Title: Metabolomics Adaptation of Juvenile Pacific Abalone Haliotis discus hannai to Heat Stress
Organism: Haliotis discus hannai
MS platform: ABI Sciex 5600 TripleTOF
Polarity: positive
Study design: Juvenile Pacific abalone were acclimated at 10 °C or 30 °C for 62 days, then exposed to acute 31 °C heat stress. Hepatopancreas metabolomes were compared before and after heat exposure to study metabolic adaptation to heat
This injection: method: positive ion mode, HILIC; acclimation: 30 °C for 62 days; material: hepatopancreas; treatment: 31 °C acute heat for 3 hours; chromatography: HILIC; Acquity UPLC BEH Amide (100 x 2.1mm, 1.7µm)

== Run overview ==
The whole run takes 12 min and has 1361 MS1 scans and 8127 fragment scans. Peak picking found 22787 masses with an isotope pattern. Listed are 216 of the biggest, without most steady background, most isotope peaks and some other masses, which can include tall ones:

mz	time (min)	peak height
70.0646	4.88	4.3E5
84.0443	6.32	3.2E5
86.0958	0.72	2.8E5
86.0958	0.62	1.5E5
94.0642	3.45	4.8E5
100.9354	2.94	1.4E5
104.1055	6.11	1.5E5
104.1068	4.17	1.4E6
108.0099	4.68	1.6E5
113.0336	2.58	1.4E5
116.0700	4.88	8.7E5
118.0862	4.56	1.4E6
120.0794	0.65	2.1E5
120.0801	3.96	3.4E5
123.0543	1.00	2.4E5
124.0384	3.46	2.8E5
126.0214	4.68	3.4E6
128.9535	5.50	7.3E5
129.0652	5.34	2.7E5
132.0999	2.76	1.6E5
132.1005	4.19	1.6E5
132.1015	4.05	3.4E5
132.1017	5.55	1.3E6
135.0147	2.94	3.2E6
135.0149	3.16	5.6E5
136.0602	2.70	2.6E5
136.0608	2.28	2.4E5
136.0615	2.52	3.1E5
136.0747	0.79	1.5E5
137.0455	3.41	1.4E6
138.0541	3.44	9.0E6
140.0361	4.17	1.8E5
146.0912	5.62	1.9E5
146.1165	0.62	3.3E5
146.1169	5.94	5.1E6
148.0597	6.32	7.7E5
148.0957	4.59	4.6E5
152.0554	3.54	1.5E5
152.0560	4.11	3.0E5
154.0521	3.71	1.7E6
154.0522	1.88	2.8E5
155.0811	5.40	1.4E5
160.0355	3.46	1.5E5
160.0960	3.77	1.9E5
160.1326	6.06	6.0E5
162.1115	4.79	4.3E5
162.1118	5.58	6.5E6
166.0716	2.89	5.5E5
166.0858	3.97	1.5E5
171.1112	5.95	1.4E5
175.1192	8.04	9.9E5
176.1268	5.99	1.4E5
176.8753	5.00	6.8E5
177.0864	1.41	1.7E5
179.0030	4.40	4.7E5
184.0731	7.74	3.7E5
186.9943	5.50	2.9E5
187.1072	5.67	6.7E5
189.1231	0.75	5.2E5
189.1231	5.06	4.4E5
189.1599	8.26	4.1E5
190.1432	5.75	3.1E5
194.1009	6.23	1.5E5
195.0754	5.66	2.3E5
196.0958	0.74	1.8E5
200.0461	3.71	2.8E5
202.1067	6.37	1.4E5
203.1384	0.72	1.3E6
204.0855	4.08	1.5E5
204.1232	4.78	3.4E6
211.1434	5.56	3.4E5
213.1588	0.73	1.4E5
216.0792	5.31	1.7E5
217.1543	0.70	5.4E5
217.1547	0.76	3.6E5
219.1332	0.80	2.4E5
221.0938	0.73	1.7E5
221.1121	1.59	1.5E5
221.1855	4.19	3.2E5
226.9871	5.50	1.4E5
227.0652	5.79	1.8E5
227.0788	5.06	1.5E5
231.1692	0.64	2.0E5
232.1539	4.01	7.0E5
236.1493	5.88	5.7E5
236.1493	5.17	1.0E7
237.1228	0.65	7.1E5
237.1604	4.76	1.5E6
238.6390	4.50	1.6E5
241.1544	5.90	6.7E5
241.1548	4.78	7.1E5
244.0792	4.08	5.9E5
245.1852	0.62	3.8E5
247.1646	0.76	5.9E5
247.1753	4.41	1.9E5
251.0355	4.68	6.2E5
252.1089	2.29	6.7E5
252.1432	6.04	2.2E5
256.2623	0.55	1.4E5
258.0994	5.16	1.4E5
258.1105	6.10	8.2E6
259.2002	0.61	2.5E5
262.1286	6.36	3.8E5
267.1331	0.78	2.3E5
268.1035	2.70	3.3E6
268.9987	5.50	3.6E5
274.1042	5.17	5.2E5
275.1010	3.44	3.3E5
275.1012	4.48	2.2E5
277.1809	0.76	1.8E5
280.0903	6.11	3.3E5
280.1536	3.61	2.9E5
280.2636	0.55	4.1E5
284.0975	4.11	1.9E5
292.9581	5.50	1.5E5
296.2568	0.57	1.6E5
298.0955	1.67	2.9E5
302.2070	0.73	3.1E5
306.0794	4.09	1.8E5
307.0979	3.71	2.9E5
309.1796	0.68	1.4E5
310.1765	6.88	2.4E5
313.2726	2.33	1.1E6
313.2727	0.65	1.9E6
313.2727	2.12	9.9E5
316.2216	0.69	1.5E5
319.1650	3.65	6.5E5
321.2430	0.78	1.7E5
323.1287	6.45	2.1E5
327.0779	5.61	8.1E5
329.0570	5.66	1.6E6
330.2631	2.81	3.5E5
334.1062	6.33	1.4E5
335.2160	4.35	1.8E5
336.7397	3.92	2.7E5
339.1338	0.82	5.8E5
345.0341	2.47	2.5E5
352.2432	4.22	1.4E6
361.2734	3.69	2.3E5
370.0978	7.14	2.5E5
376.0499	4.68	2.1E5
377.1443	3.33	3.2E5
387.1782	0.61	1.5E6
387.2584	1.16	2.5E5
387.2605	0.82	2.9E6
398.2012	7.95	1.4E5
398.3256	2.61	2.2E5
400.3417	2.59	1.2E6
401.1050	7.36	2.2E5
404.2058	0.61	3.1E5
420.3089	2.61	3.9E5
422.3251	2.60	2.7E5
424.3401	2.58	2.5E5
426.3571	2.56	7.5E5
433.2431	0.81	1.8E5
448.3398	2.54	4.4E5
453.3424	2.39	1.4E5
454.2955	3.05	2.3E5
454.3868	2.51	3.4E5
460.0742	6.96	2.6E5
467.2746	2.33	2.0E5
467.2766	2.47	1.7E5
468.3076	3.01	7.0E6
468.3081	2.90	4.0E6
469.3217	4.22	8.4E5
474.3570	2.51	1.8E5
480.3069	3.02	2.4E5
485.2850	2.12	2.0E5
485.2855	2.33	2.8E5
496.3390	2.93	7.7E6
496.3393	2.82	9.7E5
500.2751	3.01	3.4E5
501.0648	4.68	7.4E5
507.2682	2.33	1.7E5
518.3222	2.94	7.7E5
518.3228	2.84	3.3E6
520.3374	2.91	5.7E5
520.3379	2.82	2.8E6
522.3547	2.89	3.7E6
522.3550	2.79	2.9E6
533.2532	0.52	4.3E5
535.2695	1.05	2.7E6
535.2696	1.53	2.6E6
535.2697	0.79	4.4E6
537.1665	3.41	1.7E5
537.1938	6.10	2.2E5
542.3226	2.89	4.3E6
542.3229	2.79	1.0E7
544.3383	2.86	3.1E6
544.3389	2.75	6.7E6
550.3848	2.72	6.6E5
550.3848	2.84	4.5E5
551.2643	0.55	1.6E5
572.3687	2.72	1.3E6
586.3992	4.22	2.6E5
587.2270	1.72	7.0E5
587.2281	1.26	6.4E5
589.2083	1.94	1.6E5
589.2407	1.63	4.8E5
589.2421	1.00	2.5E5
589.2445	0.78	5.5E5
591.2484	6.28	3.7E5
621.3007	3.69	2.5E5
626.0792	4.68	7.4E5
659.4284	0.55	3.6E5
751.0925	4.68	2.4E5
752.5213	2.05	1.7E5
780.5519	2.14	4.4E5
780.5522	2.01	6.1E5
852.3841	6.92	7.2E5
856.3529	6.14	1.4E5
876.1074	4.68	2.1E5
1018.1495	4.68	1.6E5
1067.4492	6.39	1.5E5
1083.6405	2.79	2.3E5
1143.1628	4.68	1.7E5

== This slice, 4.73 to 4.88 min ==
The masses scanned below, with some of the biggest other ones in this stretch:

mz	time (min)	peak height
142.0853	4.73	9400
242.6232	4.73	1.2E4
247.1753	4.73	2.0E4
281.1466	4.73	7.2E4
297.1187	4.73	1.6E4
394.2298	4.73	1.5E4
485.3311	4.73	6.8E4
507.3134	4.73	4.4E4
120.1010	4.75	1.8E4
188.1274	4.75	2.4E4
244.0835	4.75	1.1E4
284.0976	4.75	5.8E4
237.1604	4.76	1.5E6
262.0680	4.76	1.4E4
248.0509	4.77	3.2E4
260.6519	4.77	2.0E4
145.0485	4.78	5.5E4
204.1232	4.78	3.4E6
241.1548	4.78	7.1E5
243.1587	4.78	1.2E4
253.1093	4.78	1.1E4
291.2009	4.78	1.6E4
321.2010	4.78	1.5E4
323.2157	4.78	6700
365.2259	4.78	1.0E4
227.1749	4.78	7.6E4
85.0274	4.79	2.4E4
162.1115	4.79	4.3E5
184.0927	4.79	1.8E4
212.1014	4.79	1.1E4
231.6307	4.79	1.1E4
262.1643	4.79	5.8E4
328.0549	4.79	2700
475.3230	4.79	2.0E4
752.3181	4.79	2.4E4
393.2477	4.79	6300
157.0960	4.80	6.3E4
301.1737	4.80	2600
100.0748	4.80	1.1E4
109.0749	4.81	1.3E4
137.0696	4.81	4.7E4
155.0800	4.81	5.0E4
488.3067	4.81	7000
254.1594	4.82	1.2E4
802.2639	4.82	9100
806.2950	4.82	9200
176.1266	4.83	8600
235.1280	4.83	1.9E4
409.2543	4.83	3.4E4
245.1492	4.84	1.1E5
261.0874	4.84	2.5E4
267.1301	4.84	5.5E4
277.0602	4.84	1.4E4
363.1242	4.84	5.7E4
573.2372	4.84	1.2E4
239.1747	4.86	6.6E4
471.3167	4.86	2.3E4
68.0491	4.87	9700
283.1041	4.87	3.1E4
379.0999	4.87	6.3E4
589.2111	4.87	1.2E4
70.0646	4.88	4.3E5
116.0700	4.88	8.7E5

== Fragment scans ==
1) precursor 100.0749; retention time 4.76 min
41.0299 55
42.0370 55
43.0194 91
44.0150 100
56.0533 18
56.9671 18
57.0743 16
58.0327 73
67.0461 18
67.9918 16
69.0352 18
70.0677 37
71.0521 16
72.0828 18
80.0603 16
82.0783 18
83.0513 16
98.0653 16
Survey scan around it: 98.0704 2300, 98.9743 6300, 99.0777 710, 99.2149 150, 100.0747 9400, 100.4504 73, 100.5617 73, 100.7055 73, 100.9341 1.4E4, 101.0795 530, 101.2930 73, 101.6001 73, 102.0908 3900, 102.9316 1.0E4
No confident match or formula.

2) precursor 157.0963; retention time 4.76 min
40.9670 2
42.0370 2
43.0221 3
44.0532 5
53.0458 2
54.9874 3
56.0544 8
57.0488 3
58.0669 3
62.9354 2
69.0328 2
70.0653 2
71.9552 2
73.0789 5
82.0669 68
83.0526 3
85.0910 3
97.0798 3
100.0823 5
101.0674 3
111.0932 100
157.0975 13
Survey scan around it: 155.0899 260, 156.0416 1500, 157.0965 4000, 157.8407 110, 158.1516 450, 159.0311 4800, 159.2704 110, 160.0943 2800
Best ion formula, uncertain: C7H13N2O2+. The call may need more than this one scan. Estimated probability 0.70.
Fragment ions:
157.0975 C7H13N2O2+ (precursor)
111.0932 C6H11N2+ (loss of CH2O2)
82.0669 C5H8N+ (loss of C2H5NO2)
Possible structures for C7H12N2O2 [M+H]+ (probability):
0.09 2-ethyl-1,4,5,6-tetrahydropyrimidine-6-carboxylic acid, CCC1=NCCC(C(=O)O)N1
0.03 3,8-diazabicyclo[3.2.1]octane-2-carboxylic acid, O=C(O)C1NCC2CCC1N2
0.88 none of these

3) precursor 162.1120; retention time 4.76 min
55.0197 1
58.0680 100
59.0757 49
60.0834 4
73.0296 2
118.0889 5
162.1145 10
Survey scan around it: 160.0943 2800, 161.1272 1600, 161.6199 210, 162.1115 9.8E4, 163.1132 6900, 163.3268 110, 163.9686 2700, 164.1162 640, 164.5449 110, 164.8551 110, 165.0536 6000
Best ion formula, uncertain: C7H16NO3+. The call may need more than this one scan. Some main peaks are unassigned, so the spectrum may be mixed.

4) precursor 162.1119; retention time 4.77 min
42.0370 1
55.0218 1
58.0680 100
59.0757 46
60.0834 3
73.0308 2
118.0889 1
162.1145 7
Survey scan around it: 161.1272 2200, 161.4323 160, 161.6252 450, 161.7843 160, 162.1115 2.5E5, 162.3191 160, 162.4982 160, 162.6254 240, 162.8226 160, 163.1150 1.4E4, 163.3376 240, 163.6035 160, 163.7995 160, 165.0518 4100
Best ion formula, uncertain: C7H16NO3+. The call may need more than this one scan. Some main peaks are unassigned, so the spectrum may be mixed.

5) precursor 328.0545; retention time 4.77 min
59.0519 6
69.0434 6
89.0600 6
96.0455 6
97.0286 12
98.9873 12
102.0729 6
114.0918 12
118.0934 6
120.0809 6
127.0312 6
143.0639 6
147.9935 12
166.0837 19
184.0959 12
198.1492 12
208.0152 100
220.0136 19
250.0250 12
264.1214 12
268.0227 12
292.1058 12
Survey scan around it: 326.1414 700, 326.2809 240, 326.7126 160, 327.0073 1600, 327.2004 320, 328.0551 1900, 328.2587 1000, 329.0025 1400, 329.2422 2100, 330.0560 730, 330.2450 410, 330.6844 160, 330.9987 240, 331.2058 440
Formula candidates: C11H16NNaO7P+, score 0.12. Mass differences fit C6H12O6 to 147.9935. Low-mass fragments fit 89.0600 C4H9O2+.

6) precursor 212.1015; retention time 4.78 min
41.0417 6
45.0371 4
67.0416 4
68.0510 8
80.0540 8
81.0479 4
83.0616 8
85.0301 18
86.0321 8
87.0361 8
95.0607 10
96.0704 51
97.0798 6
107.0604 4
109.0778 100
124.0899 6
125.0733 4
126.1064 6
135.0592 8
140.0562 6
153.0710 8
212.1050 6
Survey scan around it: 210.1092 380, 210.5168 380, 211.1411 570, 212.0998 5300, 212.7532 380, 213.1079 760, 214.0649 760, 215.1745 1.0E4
Likely N-Acetyl-3-methylhistidine, CC(=O)NC(Cc1cncn1C)C(=O)O (C9H13N3O3, [M+H]+). Estimated probability 0.75. Class: Carboxylic acids and derivatives.
Fragment ions:
212.1050 C9H14N3O3+ (precursor)
125.0733 C6H9N2O+ (loss of C3H5NO2)
109.0778 C6H9N2+
107.0604 C6H7N2+
95.0607 C5H7N2+ (piece *Cc1cncn1C)
85.0301 C4H5O2+
83.0616 C4H7N2+ (piece *c1cncn1C)
68.0510 C4H6N+
Possible structures for C9H13N3O3 [M+H]+ (probability):
0.75 N-Acetyl-3-methylhistidine, CC(=O)NC(Cc1cncn1C)C(=O)O
0.03 N-Acetyl-1-methyl-histidine, CC(=O)NC(Cc1cn(C)cn1)C(=O)O
0.22 none of these

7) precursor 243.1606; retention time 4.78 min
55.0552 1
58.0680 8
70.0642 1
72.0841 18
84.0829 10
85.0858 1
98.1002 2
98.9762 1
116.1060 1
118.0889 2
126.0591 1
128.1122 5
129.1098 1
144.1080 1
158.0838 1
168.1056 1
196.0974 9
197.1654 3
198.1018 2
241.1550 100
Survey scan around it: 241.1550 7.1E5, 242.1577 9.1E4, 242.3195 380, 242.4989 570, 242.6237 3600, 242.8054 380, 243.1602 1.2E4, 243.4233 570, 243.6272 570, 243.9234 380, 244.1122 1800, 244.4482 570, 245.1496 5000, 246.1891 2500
Best ion formula, uncertain: C12H21N2O3+. The selected precursor is its M+2 isotope peak. Estimated probability 0.76.

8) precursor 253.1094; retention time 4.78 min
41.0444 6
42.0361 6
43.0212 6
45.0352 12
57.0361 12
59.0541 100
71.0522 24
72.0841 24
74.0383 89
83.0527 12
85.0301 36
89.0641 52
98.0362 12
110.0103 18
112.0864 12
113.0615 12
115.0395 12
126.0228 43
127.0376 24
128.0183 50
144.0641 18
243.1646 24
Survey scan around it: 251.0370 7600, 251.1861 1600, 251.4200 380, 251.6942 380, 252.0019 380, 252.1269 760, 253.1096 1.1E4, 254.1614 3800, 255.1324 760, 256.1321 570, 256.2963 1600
Low-mass fragments fit 85.0301 C4H5O2+, 45.0352 C2H5O+.

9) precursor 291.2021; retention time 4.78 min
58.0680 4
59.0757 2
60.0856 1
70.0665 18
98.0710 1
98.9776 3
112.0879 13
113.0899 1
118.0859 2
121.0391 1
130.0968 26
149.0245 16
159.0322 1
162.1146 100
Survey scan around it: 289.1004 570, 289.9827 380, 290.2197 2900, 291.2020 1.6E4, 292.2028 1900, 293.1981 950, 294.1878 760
Formula candidates: C12H27N4O4+, score 0.31. Low-mass fragments fit 70.0665 C4H8N+.

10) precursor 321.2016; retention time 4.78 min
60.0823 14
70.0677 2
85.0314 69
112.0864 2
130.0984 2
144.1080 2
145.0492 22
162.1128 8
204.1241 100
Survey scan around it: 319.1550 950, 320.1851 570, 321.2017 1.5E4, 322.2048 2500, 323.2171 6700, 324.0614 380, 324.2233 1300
Best ion formula, uncertain: C14H29N2O6+. Estimated probability 0.67.
Fragment ions:
204.1241 C9H18NO4+
162.1128 C7H16NO3+
145.0492 C6H9O4+
60.0823 C3H10N+

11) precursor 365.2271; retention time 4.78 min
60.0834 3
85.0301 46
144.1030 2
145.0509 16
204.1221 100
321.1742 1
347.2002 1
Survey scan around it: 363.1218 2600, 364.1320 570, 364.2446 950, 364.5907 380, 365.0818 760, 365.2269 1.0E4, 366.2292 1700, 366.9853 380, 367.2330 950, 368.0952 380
Low-mass fragments fit 85.0301 C4H5O2+.

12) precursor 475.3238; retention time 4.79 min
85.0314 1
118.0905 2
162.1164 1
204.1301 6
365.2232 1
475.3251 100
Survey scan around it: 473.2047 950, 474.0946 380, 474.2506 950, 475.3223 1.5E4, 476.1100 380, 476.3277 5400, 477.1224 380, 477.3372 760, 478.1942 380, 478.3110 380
Best ion formula, uncertain: C24H44N4NaO4+. Another ion of the same compound would help confirm this.

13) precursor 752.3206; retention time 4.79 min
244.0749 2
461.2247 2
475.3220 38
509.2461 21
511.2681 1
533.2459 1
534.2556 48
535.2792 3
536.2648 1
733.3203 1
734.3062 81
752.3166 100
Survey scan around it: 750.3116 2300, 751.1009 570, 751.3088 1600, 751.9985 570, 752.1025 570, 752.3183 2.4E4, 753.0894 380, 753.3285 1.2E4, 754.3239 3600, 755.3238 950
Formula candidates: C40H50NO13+, score 0.25.

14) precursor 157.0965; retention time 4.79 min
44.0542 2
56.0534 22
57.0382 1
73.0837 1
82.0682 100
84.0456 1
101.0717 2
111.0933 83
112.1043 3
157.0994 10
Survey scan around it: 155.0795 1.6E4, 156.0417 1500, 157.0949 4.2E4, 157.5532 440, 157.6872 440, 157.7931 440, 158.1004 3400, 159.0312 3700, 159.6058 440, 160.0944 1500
Ion formula C7H13N2O2+; adduct and structure open. Another ion of the same compound would help confirm this. Some main peaks are unassigned, so the spectrum may be mixed.

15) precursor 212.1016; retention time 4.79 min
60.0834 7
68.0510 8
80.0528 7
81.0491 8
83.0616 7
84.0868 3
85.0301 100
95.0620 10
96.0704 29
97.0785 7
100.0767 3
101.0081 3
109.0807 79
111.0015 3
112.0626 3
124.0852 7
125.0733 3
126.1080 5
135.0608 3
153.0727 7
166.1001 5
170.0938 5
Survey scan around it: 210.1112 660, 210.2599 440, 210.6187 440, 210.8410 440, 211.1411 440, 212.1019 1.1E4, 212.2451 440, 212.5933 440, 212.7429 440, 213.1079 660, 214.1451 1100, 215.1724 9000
Best ion formula, uncertain: C9H14N3O3+. Estimated probability 0.59.
Fragment ions:
170.0938 C7H12N3O2+ (loss of C2H2O)
166.1001 C8H12N3O+ (loss of CH2O2)
95.0620 C5H7N2+
85.0301 C4H5O2+
83.0616 C4H7N2+
68.0510 C4H6N+
Possible structures for C9H13N3O3 [M+H]+ (probability):
0.43 N-Acetyl-3-methylhistidine, CC(=O)NC(Cc1cncn1C)C(=O)O
0.03 N-Acetyl-1-methyl-histidine, CC(=O)NC(Cc1cn(C)cn1)C(=O)O
0.54 none of these

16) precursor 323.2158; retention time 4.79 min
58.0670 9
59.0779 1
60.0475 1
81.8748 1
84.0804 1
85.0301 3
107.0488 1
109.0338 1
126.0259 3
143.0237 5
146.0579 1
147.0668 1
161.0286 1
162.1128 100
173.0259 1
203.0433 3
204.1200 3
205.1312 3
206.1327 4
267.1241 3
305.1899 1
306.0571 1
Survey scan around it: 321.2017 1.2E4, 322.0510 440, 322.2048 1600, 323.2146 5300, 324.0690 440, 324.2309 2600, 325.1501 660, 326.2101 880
Comes out with scan 3, and together they fit one molecule, C7H15NO3, as [M+H]+ there and [2M+H]+ here. From this scan alone: The ion at 162.1128 would be the monomer if this is a proton-bound dimer. Formula candidates: C14H31N2O6+, score 0.23. Low-mass fragments fit 58.0670 C3H8N+.

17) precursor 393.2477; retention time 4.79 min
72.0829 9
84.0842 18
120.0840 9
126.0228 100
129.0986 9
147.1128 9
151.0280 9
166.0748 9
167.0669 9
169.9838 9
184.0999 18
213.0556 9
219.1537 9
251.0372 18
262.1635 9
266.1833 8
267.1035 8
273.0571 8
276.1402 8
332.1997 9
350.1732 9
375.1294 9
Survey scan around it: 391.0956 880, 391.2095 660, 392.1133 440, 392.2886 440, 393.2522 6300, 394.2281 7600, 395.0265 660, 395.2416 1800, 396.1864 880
Low-mass fragments fit 147.1128 C6H15N2O2+, 72.0829 C4H10N+.

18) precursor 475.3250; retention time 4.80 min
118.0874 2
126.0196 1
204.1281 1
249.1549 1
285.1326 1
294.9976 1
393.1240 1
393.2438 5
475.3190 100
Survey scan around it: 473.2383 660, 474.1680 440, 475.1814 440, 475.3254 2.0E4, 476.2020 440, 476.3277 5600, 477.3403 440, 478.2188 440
Low-mass fragments fit 126.0196 C5H4NO3+, 118.0874 C5H12NO2+.

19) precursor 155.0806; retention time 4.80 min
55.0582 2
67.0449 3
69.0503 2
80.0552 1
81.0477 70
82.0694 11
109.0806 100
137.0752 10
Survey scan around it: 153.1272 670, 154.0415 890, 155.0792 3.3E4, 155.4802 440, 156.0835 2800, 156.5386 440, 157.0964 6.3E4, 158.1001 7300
Ion formula C7H11N2O2+; adduct and structure open. Another ion of the same compound would help confirm this. Some main peaks are unassigned, so the spectrum may be mixed.

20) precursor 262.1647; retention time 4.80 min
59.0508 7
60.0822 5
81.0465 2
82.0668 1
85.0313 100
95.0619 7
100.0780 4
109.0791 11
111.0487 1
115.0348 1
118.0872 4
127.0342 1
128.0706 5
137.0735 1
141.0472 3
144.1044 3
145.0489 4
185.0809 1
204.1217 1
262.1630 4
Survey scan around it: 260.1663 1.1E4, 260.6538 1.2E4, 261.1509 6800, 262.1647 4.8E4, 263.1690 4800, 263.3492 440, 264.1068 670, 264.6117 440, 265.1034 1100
Low-mass fragments fit 95.0619 C5H7N2+, 59.0508 C3H7O+.

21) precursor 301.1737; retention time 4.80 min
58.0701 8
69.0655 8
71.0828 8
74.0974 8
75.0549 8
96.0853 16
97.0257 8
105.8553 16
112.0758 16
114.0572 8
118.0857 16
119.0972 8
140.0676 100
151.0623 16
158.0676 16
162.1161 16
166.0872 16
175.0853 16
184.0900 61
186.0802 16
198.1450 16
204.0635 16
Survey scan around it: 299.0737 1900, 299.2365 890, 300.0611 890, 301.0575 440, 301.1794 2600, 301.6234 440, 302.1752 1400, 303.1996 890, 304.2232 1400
Low-mass fragments fit 118.0857 C5H12NO2+, 114.0572 C5H8NO2+, 75.0549 C2H7N2O+, 74.0974 C4H12N+.

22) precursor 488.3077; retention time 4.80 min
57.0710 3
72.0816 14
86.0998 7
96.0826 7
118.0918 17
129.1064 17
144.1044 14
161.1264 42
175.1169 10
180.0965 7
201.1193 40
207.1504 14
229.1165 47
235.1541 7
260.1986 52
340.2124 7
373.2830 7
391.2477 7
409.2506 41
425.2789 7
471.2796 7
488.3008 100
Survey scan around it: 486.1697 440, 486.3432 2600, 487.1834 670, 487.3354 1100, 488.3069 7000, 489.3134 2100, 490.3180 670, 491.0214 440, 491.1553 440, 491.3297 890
Low-mass fragments fit 144.1044 C7H14NO2+, 96.0826 C6H10N+, 72.0816 C4H10N+, 57.0710 C4H9+.

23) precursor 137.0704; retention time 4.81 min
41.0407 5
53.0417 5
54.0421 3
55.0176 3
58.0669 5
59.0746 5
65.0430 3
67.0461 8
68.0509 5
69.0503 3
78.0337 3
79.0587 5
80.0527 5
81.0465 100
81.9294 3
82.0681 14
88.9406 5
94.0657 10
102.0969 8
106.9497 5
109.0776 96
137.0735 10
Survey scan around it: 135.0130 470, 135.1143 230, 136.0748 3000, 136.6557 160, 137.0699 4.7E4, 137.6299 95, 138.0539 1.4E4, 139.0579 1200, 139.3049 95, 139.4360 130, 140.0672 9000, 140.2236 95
Ion formula C7H9N2O+; adduct and structure open. Estimated probability 1.00.
Fragment ions:
137.0735 C7H9N2O+ (precursor)
109.0776 C6H9N2+ (loss of CO)
94.0657 C6H8N+ (loss of HNCO)
81.0465 C4H5N2+ (loss of C3H4O)
68.0509 C4H6N+ (loss of C3H3NO)

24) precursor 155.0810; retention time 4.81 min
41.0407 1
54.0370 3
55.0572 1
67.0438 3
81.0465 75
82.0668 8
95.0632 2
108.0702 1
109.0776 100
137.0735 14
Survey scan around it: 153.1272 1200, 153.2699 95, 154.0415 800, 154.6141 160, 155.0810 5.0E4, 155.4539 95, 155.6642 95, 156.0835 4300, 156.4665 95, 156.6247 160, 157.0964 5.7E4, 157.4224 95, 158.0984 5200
3-(1H-imidazol-4-yl)-2-methylpropanoic acid, C7H10N2O2, [M+H]+, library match (level 2). SMILES CC(Cc1cnc[nH]1)C(=O)O. Class: Organoheterocyclic compounds > Azoles.
Fragment ions:
137.0735 C7H9N2O+ (loss of H2O)
109.0776 C6H9N2+ (loss of CH2O2)
82.0668 C5H8N+ (loss of C2H3NO2)
81.0465 C4H5N2+ (piece *Cc1cnc[nH]1)

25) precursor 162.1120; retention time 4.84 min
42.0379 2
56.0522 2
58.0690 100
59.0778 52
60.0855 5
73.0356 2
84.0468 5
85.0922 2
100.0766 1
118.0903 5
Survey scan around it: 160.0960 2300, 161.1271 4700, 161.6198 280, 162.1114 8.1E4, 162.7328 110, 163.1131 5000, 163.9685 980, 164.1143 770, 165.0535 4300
Best ion formula, uncertain: C7H16NO3+. The call may need more than this one scan. Some main peaks are unassigned, so the spectrum may be mixed.

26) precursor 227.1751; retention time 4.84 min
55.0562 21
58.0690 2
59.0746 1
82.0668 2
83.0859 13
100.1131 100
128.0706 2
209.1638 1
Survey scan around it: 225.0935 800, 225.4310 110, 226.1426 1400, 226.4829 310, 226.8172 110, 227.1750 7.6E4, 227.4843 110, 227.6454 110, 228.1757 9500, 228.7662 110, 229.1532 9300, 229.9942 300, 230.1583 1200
Ion formula C12H23N2O2+; adduct and structure open. Estimated probability 0.99.
Fragment ions:
100.1131 C6H14N+
83.0859 C6H11+
55.0562 C4H7+

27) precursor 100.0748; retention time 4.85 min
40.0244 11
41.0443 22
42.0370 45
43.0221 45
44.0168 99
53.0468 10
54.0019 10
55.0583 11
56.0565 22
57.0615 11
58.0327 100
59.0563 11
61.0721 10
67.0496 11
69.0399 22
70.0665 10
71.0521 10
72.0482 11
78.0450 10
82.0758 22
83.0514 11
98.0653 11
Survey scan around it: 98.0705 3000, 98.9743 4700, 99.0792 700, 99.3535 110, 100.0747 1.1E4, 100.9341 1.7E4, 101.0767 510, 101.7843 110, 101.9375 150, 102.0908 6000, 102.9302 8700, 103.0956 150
No annotation.

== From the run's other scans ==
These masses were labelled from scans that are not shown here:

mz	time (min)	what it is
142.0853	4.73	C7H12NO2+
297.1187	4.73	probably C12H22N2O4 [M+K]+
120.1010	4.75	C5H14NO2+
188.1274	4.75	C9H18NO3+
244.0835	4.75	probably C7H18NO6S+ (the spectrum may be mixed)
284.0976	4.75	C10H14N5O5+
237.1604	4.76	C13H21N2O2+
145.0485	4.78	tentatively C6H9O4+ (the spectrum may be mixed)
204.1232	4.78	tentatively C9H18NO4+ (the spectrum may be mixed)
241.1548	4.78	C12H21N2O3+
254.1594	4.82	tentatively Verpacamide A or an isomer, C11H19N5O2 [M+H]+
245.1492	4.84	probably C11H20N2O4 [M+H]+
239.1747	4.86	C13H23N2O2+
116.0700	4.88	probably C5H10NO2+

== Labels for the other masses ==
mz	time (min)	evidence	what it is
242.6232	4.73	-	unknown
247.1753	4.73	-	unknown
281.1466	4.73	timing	probably [M+Na]+ of the molecule that gives 297.1187 (C12H22N2O4)
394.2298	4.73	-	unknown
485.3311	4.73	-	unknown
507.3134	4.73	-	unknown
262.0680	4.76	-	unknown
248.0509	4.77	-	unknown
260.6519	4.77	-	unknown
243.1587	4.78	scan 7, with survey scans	probably an isotope peak of 241.1548
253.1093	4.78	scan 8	unknown
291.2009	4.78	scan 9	unknown
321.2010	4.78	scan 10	tentatively C14H29N2O6+
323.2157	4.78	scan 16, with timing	probably [2M+H]+ of the molecule that gives 162.1115 (tentatively C7H15NO3)
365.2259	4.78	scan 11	unknown
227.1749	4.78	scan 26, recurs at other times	C12H23N2O2+ (perhaps background, or a peak's tail)
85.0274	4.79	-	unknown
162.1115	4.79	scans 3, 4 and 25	tentatively C7H16NO3+ (the spectrum may be mixed), which with 184.0927 and 323.2157 fits [M+H]+ of C7H15NO3
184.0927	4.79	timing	probably [M+Na]+ of the molecule that gives 162.1115 (tentatively C7H15NO3)
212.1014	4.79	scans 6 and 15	likely N-Acetyl-3-methylhistidine, C9H13N3O3 [M+H]+
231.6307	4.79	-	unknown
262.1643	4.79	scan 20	unknown
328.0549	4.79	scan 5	unknown
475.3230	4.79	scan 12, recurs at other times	tentatively C24H44N4NaO4+ (perhaps background, or a peak's tail)
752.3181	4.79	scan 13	unknown
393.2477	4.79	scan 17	unknown
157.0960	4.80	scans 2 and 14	tentatively C7H13N2O2+
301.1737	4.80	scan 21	unknown
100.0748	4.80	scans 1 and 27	unknown
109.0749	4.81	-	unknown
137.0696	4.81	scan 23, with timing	probably [M+H-H2O]+ of the molecule that gives 155.0800 (putatively 3-(1H-imidazol-4-yl)-2-methylpropanoic acid)
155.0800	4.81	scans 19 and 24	putatively 3-(1H-imidazol-4-yl)-2-methylpropanoic acid, C7H10N2O2 [M+H]+
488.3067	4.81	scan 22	unknown
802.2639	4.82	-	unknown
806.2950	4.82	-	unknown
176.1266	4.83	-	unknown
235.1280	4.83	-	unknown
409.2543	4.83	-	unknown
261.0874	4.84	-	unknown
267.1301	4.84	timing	probably [M+Na]+ of the molecule that gives 245.1492 (C11H20N2O4)
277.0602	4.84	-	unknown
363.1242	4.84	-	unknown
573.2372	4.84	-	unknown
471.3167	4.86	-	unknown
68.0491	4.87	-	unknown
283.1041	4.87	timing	probably [M+K]+ of the molecule that gives 245.1492 (C11H20N2O4)
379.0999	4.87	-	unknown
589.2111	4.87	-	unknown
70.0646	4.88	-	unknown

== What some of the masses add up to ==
- At 4.73 min, 2 masses probably come from one molecule, C12H22N2O4: 297.1187 [M+K]+ and 281.1466 [M+Na]+.
- At 4.79 min, 3 masses probably come from one molecule, C7H15NO3: 162.1115 [M+H]+, 184.0927 [M+Na]+ and 323.2157 [2M+H]+.
- At 4.81 min, 2 masses probably come from one molecule, putatively 3-(1H-imidazol-4-yl)-2-methylpropanoic acid (C7H10N2O2): 155.0800 [M+H]+ and 137.0696 [M+H-H2O]+.
- At 4.84 min, 3 masses probably come from one molecule, C11H20N2O4: 245.1492 [M+H]+, 267.1301 [M+Na]+ and 283.1041 [M+K]+.